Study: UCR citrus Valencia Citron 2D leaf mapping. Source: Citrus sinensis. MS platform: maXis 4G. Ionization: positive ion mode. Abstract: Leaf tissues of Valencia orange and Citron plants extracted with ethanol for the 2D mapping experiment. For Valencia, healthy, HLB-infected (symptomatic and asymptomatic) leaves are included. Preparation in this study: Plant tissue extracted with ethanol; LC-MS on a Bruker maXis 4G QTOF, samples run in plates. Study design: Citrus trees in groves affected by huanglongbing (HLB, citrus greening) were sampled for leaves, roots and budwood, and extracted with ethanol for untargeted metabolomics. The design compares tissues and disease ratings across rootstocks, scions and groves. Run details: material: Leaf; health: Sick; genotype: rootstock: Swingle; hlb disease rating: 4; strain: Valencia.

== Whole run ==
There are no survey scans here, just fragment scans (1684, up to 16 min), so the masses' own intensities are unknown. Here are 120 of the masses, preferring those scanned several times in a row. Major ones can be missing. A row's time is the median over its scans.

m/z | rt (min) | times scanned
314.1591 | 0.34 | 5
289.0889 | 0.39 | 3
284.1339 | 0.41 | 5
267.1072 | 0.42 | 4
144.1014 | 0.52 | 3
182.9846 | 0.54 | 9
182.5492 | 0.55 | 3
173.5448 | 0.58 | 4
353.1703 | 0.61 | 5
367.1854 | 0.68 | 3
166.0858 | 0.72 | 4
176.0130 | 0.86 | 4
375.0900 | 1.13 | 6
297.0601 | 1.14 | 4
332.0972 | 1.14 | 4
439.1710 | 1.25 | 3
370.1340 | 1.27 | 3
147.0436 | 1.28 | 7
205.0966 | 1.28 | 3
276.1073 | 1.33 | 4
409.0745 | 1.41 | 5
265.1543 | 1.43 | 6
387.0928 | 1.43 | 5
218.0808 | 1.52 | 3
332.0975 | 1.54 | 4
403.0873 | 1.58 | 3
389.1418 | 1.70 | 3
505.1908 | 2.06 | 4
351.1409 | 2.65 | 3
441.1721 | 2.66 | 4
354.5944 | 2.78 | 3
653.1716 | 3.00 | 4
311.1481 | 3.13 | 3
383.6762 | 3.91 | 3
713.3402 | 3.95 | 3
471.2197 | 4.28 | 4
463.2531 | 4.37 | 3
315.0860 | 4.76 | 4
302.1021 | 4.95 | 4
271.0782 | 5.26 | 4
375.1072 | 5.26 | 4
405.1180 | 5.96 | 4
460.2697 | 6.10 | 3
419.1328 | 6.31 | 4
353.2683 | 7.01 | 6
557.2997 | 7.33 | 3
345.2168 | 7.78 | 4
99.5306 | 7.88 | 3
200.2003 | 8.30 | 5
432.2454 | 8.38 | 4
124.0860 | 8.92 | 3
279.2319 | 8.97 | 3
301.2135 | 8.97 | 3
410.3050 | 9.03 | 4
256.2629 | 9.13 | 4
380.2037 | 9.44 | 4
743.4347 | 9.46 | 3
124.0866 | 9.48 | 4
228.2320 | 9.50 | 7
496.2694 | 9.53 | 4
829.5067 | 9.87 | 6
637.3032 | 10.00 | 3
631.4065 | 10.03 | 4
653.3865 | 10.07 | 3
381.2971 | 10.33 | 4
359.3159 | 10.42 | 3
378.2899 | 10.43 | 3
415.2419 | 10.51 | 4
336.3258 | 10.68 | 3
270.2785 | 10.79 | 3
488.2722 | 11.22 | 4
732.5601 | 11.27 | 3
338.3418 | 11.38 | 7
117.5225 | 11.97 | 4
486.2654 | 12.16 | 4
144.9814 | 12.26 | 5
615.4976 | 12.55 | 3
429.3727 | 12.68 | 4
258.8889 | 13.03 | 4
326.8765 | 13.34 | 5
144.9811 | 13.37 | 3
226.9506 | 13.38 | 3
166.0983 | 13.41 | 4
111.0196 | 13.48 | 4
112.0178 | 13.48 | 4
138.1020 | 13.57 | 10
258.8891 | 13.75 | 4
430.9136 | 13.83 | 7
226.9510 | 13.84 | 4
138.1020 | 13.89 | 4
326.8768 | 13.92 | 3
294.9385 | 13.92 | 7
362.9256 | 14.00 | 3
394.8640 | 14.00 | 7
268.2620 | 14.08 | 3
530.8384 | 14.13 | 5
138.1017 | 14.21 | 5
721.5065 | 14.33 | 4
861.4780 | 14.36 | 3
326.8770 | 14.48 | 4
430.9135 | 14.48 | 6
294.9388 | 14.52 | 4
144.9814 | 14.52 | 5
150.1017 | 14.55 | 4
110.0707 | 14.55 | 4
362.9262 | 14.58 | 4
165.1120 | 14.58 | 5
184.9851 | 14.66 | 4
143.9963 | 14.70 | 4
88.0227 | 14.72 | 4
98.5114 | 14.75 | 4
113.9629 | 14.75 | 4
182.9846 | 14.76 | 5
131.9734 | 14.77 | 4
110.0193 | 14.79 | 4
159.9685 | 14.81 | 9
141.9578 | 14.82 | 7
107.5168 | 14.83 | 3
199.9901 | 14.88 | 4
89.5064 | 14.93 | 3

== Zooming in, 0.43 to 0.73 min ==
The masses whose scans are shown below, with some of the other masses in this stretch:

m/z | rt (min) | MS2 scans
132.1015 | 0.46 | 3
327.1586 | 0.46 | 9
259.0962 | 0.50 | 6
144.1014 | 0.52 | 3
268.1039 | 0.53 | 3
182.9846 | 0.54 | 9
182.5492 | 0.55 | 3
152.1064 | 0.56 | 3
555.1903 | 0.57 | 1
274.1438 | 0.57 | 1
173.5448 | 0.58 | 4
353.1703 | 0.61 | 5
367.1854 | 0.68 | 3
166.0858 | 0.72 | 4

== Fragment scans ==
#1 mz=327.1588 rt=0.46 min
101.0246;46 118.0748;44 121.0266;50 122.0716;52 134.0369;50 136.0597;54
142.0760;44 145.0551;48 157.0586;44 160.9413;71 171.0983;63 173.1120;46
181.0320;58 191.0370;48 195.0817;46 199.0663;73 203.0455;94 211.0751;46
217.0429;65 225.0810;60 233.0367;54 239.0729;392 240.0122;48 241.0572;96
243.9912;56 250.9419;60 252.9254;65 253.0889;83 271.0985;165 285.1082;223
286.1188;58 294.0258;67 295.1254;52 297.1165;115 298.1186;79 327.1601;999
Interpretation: Ion formula probably C20H23O4+.

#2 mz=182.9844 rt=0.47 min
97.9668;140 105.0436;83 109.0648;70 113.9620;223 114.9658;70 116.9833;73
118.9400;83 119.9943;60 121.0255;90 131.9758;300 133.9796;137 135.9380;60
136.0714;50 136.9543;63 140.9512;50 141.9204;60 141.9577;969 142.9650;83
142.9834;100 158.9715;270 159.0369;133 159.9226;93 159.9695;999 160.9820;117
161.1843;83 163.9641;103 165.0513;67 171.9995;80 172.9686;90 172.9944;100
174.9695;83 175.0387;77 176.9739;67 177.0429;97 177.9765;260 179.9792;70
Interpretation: Reads as inorganic or metal-containing ion. This scan alone may not settle the call.

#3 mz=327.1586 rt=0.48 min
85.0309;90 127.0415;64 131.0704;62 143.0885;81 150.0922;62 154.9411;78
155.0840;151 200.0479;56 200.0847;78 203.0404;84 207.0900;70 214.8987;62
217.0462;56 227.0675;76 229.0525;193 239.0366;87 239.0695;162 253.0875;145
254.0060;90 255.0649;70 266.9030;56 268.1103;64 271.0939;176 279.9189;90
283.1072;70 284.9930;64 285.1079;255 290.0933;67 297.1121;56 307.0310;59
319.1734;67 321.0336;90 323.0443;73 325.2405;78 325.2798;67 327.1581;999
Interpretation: Ion formula probably C20H23O4+.

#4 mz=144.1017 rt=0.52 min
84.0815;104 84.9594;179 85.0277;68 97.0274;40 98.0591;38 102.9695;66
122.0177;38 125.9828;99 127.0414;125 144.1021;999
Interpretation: Ion formula probably C7H14NO2+.

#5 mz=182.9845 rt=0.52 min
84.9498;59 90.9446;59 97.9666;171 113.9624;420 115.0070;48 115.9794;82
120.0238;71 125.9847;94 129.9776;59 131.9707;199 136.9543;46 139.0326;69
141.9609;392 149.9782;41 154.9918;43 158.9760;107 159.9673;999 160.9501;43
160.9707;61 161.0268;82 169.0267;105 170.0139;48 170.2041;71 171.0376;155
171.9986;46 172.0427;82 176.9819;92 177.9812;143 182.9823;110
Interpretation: Reads as inorganic or metal-containing ion.

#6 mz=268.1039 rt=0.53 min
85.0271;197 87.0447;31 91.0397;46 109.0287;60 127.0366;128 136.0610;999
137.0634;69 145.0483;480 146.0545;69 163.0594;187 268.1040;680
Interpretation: [M+H]+ of C10H13N5O4; best candidate, uncertain: Adenosine, Nc1ncnc2c1ncn2C1OC(CO)C(O)C1O.
Assigned peaks: 268.1040: C10H14N5O4+ (precursor); 145.0483: C6H9O4+ (C4H5N5 lost); 109.0287: C6H5O2+ (C4H9N5O2 lost); 91.0397: C3H7O3+ (C7H7N5O lost)
Possible structures for C10H13N5O4 [M+H]+ (probability): Adenosine, Nc1ncnc2c1ncn2C1OC(CO)C(O)C1O 0.50; none of these 0.50

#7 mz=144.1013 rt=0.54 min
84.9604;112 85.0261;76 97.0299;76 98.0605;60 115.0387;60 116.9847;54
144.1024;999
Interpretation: Ion formula probably C7H14NO2+. This scan alone may not settle the call.

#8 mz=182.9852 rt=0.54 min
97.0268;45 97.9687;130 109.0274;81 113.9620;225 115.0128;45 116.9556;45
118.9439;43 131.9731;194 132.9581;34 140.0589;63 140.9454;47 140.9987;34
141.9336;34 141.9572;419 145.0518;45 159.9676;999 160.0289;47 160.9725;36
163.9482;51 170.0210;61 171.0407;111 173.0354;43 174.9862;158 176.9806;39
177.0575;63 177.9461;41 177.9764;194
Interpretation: Reads as inorganic or metal-containing ion.

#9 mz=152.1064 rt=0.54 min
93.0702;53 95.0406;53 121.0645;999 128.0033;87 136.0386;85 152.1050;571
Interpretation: Losses from the precursor: CH5N to 121.0645. Low-mass fragments fit 93.0702 C7H9+. Ranked ion formulas (unconfirmed): C9H14NO+ 0.25.

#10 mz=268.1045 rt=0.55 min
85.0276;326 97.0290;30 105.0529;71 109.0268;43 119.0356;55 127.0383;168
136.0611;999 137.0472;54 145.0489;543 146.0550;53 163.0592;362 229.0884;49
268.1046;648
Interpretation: Losses from the precursor: C5H8O4 to 136.0611.

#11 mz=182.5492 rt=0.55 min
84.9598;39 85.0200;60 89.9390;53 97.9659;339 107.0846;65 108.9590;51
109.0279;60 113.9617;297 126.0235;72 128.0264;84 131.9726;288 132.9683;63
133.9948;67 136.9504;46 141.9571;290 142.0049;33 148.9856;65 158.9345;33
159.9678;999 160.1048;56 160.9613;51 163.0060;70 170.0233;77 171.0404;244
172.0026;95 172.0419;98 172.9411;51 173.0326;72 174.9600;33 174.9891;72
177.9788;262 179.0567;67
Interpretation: Reads as inorganic or metal-containing ion.

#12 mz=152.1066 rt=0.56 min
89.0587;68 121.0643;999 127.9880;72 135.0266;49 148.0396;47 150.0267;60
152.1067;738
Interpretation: The ion is C9H14NO+. This scan alone may not settle the call.
Assigned peaks: 152.1067: C9H14NO+ (precursor); 121.0643: C8H9O+ (CH5N lost)

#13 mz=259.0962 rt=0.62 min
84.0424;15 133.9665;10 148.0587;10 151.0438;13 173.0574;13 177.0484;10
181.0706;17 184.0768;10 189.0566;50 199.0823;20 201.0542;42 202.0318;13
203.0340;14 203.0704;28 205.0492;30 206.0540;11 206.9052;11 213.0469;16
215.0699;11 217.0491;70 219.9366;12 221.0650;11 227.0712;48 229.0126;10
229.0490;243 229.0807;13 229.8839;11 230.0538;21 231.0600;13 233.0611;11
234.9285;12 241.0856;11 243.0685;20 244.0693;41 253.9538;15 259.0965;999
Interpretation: Likely Xanthoxyletin, COc1c2c(cc3oc(=O)ccc13)OC(C)(C)C=C2 or a close isomer (C15H14O4, [M+H]+). This scan alone may not settle the call.
Assigned peaks: 259.0965: C15H15O4+ (precursor); 241.0856: C15H13O3+ (H2O lost); 229.0490: C13H9O4+ (C2H6 lost); 227.0712: C14H11O3+ (CH4O lost); 217.0491: C12H9O4+ (C3H6 lost); 215.0699: C13H11O3+ (C2H4O lost); 205.0492: C11H9O4+ (C4H6 lost); 203.0704: C12H11O3+ (C3H4O lost); 203.0340: C11H7O4+ (C4H8 lost); 201.0542: C12H9O3+ (C3H6O lost)
Possible structures for C15H14O4 [M+H]+ (probability): Xanthoxyletin, COc1c2c(cc3oc(=O)ccc13)OC(C)(C)C=C2 0.23; Alloxanthoxyletin, COc1cc2oc(=O)ccc2c2c1C=CC(C)(C)O2 0.07; 5-Methoxyseselin, COc1cc2c(c3oc(=O)ccc13)C=CC(C)(C)O2 0.04; none of these 0.66

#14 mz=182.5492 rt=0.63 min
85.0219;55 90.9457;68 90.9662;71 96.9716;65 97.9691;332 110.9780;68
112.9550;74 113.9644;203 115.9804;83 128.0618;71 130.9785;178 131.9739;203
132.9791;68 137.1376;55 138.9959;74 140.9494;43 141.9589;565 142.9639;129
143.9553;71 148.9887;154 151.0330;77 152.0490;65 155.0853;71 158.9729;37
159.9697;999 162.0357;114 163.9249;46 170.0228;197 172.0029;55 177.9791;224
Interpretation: Reads as inorganic or metal-containing ion.

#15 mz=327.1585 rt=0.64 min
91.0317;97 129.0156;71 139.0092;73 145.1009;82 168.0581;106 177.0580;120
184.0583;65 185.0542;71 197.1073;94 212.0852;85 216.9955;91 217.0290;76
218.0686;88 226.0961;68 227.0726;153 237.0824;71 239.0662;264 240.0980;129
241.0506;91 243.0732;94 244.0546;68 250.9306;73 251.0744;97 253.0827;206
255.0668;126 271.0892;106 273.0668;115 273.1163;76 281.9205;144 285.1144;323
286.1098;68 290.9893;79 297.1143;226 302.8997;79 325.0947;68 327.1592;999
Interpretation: Ion formula probably C20H23O4+.

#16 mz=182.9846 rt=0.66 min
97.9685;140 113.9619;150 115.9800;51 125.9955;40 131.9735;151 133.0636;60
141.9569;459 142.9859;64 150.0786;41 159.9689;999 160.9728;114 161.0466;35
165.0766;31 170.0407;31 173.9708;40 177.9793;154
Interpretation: Reads as inorganic or metal-containing ion.

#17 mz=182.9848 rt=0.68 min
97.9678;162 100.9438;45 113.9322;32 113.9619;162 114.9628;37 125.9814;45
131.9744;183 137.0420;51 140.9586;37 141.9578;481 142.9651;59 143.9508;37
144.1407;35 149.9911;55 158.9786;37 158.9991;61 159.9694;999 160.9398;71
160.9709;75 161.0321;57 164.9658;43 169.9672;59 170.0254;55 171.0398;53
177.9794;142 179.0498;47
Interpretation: Reads as inorganic or metal-containing ion.

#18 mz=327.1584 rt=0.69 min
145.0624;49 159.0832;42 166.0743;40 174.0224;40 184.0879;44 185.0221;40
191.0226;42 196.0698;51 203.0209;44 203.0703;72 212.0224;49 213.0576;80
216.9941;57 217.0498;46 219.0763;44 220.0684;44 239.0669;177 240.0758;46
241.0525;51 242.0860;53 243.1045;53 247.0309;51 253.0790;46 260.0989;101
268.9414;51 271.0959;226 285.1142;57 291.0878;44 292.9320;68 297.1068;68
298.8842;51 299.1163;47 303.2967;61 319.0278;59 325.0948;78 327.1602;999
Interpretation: Ion formula probably C20H23O4+.

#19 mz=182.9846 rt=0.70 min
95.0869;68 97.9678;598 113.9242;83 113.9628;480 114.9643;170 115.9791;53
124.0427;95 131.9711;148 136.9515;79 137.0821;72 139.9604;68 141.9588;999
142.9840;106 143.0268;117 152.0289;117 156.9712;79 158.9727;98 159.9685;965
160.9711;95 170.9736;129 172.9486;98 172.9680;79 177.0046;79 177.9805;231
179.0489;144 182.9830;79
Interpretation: Reads as inorganic or metal-containing ion.

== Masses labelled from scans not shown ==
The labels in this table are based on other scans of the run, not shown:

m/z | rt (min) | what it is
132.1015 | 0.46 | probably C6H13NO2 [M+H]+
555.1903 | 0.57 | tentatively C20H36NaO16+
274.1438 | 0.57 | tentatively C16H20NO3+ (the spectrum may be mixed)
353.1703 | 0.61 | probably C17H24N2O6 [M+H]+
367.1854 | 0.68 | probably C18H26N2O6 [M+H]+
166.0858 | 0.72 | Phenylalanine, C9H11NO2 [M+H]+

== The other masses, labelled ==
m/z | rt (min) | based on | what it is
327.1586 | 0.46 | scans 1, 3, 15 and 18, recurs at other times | tentatively C20H23O4+ (perhaps background, or a peak's tail)
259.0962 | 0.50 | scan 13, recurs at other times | likely Xanthoxyletin or an isomer, C15H14O4 [M+H]+ (perhaps background, or a peak's tail)
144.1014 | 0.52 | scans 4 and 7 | tentatively C7H14NO2+
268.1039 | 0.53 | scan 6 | tentatively Adenosine, C10H13N5O4 [M+H]+
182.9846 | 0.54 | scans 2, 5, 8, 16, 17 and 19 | probably an inorganic or metal-containing ion
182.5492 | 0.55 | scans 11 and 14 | probably an inorganic or metal-containing ion
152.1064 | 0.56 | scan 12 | probably C9H14NO+
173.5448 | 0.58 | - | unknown